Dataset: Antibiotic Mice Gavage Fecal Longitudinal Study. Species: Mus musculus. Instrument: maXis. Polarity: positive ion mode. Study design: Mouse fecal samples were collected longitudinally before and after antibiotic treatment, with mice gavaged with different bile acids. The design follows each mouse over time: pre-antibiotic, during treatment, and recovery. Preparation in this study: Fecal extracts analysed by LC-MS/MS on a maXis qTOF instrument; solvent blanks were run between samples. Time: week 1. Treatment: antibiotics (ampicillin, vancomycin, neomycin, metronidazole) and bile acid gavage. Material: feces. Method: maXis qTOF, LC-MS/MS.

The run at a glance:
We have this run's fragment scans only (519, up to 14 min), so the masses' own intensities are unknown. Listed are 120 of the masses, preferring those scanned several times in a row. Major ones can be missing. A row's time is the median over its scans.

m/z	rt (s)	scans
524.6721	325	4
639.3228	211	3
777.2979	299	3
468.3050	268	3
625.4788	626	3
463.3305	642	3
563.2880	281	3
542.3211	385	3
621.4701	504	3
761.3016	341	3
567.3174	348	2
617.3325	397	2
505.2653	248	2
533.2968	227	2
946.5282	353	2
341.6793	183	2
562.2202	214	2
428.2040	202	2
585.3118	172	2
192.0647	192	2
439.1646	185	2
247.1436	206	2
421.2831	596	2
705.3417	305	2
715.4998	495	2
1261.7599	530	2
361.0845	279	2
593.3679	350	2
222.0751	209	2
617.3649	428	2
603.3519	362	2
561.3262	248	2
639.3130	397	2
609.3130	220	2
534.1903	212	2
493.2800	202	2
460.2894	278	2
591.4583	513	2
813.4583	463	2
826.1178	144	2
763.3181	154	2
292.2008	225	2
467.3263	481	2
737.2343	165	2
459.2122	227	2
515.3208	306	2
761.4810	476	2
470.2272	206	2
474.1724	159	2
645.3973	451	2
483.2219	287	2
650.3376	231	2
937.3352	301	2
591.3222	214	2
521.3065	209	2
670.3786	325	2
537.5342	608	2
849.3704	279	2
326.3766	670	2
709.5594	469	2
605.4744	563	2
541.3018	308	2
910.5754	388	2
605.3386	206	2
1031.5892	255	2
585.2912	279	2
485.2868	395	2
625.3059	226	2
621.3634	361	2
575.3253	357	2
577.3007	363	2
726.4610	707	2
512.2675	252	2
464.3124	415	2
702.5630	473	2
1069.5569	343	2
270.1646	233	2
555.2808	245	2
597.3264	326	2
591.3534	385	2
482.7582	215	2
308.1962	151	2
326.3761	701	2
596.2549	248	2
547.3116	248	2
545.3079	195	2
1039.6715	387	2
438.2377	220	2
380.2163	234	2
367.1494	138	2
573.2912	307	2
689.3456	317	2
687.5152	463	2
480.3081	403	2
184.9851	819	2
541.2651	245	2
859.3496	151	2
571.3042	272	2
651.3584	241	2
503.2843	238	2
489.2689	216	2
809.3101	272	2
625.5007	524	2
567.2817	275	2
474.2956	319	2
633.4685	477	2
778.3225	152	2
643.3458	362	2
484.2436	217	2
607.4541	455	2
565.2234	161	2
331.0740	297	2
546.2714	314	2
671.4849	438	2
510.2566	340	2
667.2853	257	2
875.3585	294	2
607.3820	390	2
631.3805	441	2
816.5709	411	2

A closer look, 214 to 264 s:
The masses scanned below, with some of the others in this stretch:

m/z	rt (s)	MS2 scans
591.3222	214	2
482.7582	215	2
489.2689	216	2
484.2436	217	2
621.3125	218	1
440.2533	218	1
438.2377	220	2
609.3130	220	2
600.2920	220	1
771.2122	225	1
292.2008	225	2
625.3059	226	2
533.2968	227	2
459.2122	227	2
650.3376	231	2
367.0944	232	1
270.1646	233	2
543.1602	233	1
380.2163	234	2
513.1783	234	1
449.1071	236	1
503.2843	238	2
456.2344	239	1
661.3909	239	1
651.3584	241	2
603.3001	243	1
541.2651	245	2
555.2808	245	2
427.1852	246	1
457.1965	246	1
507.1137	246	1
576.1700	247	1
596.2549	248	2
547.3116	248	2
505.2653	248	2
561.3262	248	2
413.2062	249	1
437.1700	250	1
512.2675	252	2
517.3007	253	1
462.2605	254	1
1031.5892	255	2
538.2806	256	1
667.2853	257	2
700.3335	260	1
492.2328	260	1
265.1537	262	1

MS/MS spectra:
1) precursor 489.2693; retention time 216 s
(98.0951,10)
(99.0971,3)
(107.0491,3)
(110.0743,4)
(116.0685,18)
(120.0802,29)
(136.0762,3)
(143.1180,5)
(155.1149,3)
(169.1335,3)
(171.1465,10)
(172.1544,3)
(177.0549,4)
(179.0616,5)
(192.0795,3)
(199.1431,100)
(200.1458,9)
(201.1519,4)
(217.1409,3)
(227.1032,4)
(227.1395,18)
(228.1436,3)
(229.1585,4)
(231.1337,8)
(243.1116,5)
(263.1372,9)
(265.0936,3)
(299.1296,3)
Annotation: The ion is C25H37N4O6+.
Peak formulas, by exact mass:
- 243.1116 = C14H15N2O2+
- 231.1337 = C10H19N2O4+
- 227.1395 = C11H19N2O3+
- 199.1431 = C10H19N2O2+
- 143.1180 = C7H15N2O+
- 120.0802 = C8H10N+

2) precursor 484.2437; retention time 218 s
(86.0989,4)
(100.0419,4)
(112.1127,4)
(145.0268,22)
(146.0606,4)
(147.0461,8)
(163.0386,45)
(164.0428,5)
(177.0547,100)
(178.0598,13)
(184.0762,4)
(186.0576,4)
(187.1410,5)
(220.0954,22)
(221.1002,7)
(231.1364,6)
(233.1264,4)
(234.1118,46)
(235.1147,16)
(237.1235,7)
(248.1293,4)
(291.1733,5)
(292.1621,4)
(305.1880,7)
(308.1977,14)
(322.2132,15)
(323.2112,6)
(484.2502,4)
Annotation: Caffeoyl,feruloyl-spermidine, COc1cc(C=CC(=O)NCCCCNCCCNC(=O)C=Cc2ccc(O)c(O)c2)ccc1O or a close isomer (C26H33N3O6, [M+H]+).
Possible structures for C26H33N3O6 [M+H]+ (probability):
- Caffeoyl,feruloyl-spermidine, COc1cc(C=CC(=O)NCCCCNCCCNC(=O)C=Cc2ccc(O)c(O)c2)ccc1O, p=0.18
- COc1cc(C=CC(=O)N(CCCCN)CCCNC(=O)C=Cc2ccc(O)c(O)c2)ccc1O (in silico), p=0.03
- none of these, p=0.79
Peak formulas, by exact mass:
- 323.2112 = C21H27N2O+ loss of C5H7NO5
- 322.2132 = C17H28N3O3+ loss of C9H6O3
- 308.1977 = C16H26N3O3+ loss of C10H8O3
- 291.1733 = C21H23O+ loss of C5H11N3O5
- 237.1235 = C12H17N2O3+
- 234.1118 = C13H16NO3+
- 177.0547 = C10H9O3+
- 163.0386 = C9H7O3+

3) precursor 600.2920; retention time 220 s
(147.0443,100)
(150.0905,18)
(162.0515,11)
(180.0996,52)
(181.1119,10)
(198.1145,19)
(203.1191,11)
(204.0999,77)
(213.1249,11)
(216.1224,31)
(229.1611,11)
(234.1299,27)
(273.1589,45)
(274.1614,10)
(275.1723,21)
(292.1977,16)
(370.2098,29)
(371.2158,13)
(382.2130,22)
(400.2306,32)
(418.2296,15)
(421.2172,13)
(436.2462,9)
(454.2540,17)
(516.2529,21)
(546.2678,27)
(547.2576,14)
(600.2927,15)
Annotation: Ion C31H42N3O9+, likely [M+H]+ of C31H41N3O9; structure open.
Possible structures for C31H41N3O9 [M+H]+ (probability):
- O=C(C=Cc1ccc(O)cc1)NCCCN(CCCCNCC(=O)C(O)C(O)C(O)CO)C(=O)C=Cc1ccc(O)cc1 (in silico), p=0.15
- none of these, p=0.85
Peak formulas, by exact mass:
- 600.2927 = C31H42N3O9+ (precursor)
- 546.2678 = C29H40NO9+ loss of C2H2N2
- 454.2540 = C22H36N3O7+ loss of C9H6O2
- 418.2296 = C19H34N2O8+•
- 382.2130 = C22H28N3O3+
- 370.2098 = C18H30N2O6+•
- 273.1589 = C16H21N2O2+
- 216.1224 = C10H18NO4+
- 198.1145 = C13H14N2+•
- 162.0515 = C4H8N3O4+
- 150.0905 = C9H12NO+
- 147.0443 = C9H7O2+

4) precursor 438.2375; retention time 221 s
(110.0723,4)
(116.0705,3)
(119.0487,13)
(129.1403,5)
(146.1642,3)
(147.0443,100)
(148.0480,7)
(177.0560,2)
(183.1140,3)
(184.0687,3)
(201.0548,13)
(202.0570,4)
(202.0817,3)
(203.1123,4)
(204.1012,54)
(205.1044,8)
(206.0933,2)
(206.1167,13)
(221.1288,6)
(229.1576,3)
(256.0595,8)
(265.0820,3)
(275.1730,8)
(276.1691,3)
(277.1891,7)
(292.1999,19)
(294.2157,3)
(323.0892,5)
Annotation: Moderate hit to Dicoumaroyl Spermidine, O=C(C=Cc1ccc(O)cc1)NCCCCNCCCNC(=O)C=Cc1ccc(O)cc1; C25H31N3O4 as [M+H]+. The formula is firmer than the structure.
Peak formulas, by exact mass:
- 221.1288 = C12H17N2O2+
- 204.1012 = C12H14NO2+
- 147.0443 = C9H7O2+
- 146.1642 = C7H20N3+
- 119.0487 = C8H7O+

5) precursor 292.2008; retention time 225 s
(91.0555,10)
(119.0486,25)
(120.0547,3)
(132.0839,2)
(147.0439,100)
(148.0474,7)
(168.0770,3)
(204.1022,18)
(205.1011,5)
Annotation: Ion C16H26N3O2+, likely [M+H]+ of C16H25N3O2; structure open.
Possible structures for C16H25N3O2 [M+H]+ (probability):
- p-Coumaroyl spermidine, NCCCNCCCCNC(=O)C=Cc1ccc(O)cc1, p=0.18
- NCCCCNCCCNC(=O)C=Cc1ccc(O)cc1 (in silico), p=0.16
- none of these, p=0.66
Peak formulas, by exact mass:
- 204.1022 = C12H14NO2+ loss of C4H12N2
- 147.0439 = C9H7O2+ loss of C7H19N3
- 119.0486 = C8H7O+ loss of C8H19N3O

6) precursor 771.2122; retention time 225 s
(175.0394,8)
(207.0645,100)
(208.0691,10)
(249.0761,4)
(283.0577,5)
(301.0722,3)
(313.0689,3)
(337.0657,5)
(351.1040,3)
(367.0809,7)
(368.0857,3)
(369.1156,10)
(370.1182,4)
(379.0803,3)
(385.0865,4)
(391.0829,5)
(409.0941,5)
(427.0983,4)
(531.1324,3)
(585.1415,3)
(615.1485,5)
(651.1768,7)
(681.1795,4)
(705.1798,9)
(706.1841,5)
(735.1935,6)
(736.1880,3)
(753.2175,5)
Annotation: The ion is C37H39O18+.
Peak formulas, by exact mass:
- 735.1935 = C37H35O16+ loss of 2 H2O
- 705.1798 = C36H33O15+
- 367.0809 = C20H15O7+
- 249.0761 = C13H13O5+
- 207.0645 = C11H11O4+
- 175.0394 = C10H7O3+

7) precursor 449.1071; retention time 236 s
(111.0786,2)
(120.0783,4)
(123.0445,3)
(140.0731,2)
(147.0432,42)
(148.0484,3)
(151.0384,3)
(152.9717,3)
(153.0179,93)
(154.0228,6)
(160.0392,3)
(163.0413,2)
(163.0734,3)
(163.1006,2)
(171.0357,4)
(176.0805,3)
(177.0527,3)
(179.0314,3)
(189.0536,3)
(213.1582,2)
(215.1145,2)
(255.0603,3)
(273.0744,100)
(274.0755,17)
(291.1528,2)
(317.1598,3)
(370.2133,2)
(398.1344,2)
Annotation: The ion is C21H21O11+. Likely class: Flavonoids.
Peak formulas, by exact mass:
- 273.0744 = C15H13O5+ loss of C6H8O6
- 153.0179 = C7H5O4+
- 147.0432 = C9H7O2+

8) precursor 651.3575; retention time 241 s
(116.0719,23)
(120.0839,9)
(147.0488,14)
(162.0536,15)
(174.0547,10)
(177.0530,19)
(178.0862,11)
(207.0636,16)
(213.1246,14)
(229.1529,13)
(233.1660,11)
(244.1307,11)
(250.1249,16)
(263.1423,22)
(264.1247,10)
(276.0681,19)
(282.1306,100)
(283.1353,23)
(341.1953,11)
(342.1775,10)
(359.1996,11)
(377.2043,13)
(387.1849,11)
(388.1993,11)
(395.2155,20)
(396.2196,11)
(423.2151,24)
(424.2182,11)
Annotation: Ion C32H51N4O10+, likely [M+H]+ of C32H50N4O10; structure open. This scan alone may not settle the call.
Possible structures for C32H50N4O10 [M+H]+ (probability):
- CC(C)CC(NC(=O)C(Cc1ccccc1)NCC(=O)C(O)C(O)C(O)CO)C(=O)NC(CC(C)C)C(=O)N1CCCC1C(=O)O (in silico), p=0.14
- none of these, p=0.86
Peak formulas, by exact mass:
- 388.1993 = C21H28N2O5+•
- 341.1953 = C18H29O6+
- 263.1423 = C19H19O+
- 207.0636 = C9H9N3O3+•
- 178.0862 = C10H12NO2+
- 177.0530 = C8H7N3O2+•
- 174.0547 = C10H8NO2+
- 162.0536 = C7H6N4O+•

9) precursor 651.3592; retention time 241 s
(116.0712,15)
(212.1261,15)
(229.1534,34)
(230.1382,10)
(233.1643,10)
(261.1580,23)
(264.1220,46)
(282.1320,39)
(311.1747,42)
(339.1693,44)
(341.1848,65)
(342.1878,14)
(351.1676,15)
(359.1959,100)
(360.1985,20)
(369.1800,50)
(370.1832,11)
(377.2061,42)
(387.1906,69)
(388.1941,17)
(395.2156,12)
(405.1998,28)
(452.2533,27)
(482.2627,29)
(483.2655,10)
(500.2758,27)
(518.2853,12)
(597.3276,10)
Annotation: Ion C32H51N4O10+, likely [M+H]+ of C32H50N4O10; structure open. Likely class: Carboxylic acids and derivatives.
Possible structures for C32H50N4O10 [M+H]+ (probability):
- CC(C)CC(NC(=O)C(Cc1ccccc1)NCC(=O)C(O)C(O)C(O)CO)C(=O)NC(CC(C)C)C(=O)N1CCCC1C(=O)O (in silico), p=0.18
- none of these, p=0.82
Peak formulas, by exact mass:
- 597.3276 = C32H45N4O7+ loss of 3 H2O
- 518.2853 = C27H40N3O7+ loss of C5H11NO3
- 500.2758 = C27H38N3O6+ loss of C5H13NO4
- 482.2627 = C24H38N2O8+•
- 452.2533 = C23H36N2O7+•
- 405.1998 = C18H31NO9+•
- 387.1906 = C21H27N2O5+
- 377.2061 = C20H29N2O5+
- 369.1800 = C21H25N2O4+
- 359.1959 = C20H27N2O4+
- 341.1848 = C20H25N2O3+
- 339.1693 = C20H23N2O3+
- 311.1747 = C19H23N2O2+
- 264.1220 = C14H18NO4+
- 233.1643 = C14H21N2O+
- 230.1382 = C11H20NO4+
- 212.1261 = C9H16N4O2+•
- 116.0712 = C5H10NO2+

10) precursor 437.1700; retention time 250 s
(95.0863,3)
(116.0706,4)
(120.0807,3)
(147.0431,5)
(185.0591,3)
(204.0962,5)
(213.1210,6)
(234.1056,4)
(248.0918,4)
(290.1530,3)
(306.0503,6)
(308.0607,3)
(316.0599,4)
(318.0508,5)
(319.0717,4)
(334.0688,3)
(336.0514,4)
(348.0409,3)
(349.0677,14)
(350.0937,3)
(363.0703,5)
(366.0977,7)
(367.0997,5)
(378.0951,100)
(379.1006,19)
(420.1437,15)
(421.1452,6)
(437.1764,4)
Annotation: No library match. Ranked ion formulas (unconfirmed): C16H29N4O8S+, score 0.14. Mass differences fit NH3 to 420.1437.

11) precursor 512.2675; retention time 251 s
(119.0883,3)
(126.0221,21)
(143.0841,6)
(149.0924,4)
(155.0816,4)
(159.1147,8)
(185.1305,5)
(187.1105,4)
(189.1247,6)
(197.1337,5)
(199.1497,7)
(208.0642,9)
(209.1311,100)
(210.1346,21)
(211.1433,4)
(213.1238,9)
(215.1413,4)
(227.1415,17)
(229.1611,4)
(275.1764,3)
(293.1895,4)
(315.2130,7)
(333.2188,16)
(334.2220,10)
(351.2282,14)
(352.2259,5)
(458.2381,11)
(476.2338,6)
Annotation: The ion is C26H42NO7S+. This scan alone may not settle the call.

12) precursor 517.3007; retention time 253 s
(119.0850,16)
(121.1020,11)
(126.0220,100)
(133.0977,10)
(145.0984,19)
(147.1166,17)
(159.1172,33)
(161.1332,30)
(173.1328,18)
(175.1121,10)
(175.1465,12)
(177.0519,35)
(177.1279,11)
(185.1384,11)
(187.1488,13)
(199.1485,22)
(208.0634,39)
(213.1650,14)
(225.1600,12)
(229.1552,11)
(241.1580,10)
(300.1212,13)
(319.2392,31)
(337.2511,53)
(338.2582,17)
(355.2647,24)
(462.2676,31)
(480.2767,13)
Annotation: Tentatively Taurocholic acid, CC(CCC(=O)NCCS(=O)(=O)O)C1CCC2C3C(O)CC4CC(O)CCC4(C)C3CC(O)C12C or a related isomer (C26H45NO7S, [M+H]+). What was isolated is the M+1 isotope of that ion.

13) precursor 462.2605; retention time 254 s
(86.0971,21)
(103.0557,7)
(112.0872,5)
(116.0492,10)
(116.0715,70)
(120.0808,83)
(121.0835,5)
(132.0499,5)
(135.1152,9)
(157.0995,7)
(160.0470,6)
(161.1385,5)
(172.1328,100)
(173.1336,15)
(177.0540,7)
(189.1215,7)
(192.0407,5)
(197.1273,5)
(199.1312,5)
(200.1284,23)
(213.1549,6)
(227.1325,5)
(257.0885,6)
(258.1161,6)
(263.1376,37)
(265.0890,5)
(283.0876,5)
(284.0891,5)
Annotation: Ion formula probably C24H36N3O6+.
Peak formulas, by exact mass:
- 200.1284 = C10H18NO3+
- 192.0407 = C8H6N3O3+
- 177.0540 = C10H9O3+
- 172.1328 = C9H18NO2+
- 120.0808 = C8H10N+
- 116.0715 = C5H10NO2+
- 116.0492 = C8H6N+
- 112.0872 = C5H10N3+
- 86.0971 = C5H12N+

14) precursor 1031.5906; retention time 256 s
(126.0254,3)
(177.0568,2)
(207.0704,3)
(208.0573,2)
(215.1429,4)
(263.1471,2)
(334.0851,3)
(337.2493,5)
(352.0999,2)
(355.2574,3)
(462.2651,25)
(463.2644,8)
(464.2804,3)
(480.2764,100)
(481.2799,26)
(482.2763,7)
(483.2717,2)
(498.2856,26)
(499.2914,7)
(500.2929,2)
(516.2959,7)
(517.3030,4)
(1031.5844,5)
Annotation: The ion is C52H91N2O14S2+. Likely class: Steroids and steroid derivatives.
Peak formulas, by exact mass:
- 1031.5844 = C52H91N2O14S2+ (precursor)
- 337.2493 = C19H33N2O3+

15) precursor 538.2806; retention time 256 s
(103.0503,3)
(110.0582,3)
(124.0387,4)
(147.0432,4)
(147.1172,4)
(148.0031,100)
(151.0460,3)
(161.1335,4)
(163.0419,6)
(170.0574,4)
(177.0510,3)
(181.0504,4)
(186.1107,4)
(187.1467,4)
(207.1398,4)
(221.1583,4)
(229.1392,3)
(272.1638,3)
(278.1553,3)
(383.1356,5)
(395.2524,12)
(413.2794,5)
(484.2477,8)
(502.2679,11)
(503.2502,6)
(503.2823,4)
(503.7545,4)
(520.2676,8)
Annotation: Ion C26H45NNaO7S+, likely [M+Na]+ of C26H45NO7S; structure open. Likely class: Steroids and steroid derivatives.
Peak formulas, by exact mass:
- 186.1107 = C7H17NNaO3+
- 163.0419 = C6H11O3S+
- 147.1172 = C11H15+
- 147.0432 = C9H7O2+
- 124.0387 = C6H6NO2+

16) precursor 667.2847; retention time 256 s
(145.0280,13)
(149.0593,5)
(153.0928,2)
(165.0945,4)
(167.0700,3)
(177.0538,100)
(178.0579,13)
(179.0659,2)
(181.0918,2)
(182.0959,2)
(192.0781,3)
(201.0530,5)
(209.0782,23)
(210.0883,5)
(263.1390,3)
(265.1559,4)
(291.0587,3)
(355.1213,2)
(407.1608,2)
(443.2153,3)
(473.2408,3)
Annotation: Ion formula probably C35H43N2O11+.
Peak formulas, by exact mass:
- 177.0538 = C10H9O3+
- 149.0593 = C9H9O2+
- 145.0280 = C9H5O2+

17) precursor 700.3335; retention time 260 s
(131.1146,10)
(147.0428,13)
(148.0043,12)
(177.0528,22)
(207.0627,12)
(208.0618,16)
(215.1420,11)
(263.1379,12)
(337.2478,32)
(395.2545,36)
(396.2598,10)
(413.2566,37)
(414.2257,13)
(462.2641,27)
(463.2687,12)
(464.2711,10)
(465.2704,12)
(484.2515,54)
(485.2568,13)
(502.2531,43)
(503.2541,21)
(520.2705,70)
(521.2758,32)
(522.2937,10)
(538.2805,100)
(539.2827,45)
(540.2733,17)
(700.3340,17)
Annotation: Tentatively CC(CCC(=O)NCCS(=O)(=O)O)C1CCC2C3C(O)CC4CC(OC5OC(CO)C(O)C(O)C5O)CCC4(C)C3CC(O)C12C or a related isomer (C32H55NO12S, [M+Na]+). This scan alone may not settle the call.
Peak formulas, by exact mass:
- 700.3340 = C32H55NNaO12S+ (precursor)
- 538.2805 = C26H45NNaO7S+ loss of C6H10O5
- 520.2705 = C26H43NNaO6S+ loss of C6H12O6
- 484.2515 = C22H39NNaO9+
- 465.2704 = C22H41O10+
- 462.2641 = C24H41NNaO4S+
- 414.2257 = C22H33NNaO5+
- 413.2566 = C19H41O7S+
- 395.2545 = C24H36NaO3+
- 215.1420 = C15H19O+
- 207.0627 = C9H12NaO4+
- 177.0528 = C8H10NaO3+
- 148.0043 = C2H7NNaO3S+

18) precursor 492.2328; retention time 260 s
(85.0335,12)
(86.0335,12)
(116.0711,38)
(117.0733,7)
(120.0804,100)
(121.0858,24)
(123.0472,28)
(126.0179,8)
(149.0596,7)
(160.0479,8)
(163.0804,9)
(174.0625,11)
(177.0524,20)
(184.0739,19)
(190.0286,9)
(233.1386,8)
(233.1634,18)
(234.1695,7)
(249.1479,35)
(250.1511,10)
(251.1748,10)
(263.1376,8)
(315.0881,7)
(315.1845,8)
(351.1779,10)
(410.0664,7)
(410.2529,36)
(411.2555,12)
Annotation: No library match. Formula: undetermined. Low-mass fragments fit 126.0179 C5H4NO3+, 120.0804 C8H10N+, 116.0711 C5H10NO2+. Often a marker: 120.0804 (phenylalanine immonium); isomers are possible.

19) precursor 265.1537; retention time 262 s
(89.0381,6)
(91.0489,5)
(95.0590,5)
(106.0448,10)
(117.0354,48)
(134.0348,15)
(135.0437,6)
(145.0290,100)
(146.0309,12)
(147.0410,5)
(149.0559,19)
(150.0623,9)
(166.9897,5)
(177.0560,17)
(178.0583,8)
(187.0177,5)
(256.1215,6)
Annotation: Ion formula probably C14H21N2O3+. This spectrum alone may not be enough to confirm it.

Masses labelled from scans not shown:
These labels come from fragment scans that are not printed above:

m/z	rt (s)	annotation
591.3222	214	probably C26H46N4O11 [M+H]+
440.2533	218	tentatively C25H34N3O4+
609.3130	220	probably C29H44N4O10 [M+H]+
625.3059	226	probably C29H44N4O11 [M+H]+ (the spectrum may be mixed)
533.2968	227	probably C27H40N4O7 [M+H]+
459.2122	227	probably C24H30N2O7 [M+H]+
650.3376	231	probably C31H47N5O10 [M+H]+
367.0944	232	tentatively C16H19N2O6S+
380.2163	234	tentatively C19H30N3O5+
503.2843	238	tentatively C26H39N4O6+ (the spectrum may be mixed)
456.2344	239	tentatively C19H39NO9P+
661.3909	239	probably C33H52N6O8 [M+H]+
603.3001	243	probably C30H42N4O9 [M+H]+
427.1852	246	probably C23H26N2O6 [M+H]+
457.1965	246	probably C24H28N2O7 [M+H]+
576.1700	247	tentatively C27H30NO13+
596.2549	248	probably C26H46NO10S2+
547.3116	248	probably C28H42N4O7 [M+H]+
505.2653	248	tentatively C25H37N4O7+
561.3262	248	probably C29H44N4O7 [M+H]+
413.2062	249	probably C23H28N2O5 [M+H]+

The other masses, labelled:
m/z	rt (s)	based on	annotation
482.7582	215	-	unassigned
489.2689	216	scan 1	C25H37N4O6+
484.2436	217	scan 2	Caffeoyl,feruloyl-spermidine or an isomer, C26H33N3O6 [M+H]+
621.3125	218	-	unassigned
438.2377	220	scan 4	tentatively Dicoumaroyl Spermidine or an isomer, C25H31N3O4 [M+H]+
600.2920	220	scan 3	probably C31H41N3O9 [M+H]+
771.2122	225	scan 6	C37H39O18+
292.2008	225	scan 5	probably C16H25N3O2 [M+H]+
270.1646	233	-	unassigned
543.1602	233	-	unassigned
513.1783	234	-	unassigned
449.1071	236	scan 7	C21H21O11+
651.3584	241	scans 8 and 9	probably C32H50N4O10 [M+H]+
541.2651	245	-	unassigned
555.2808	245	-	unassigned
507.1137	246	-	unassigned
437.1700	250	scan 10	unassigned
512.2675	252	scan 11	probably C26H42NO7S+
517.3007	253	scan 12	perhaps an isotope peak of C26H46NO7S+
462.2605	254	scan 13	tentatively C24H36N3O6+
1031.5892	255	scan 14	C52H91N2O14S2+
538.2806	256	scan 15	probably C26H45NO7S [M+Na]+
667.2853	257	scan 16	tentatively C35H43N2O11+
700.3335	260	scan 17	tentatively CC(CCC(=O)NCCS(=O)(=O)O)C1CCC2C3C(O)CC4CC(OC5OC(CO)C(O)C(O)C5O)CCC4(C)C3CC(O)C12C or an isomer, C32H55NO12S [M+Na]+
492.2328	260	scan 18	unassigned
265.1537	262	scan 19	tentatively C14H21N2O3+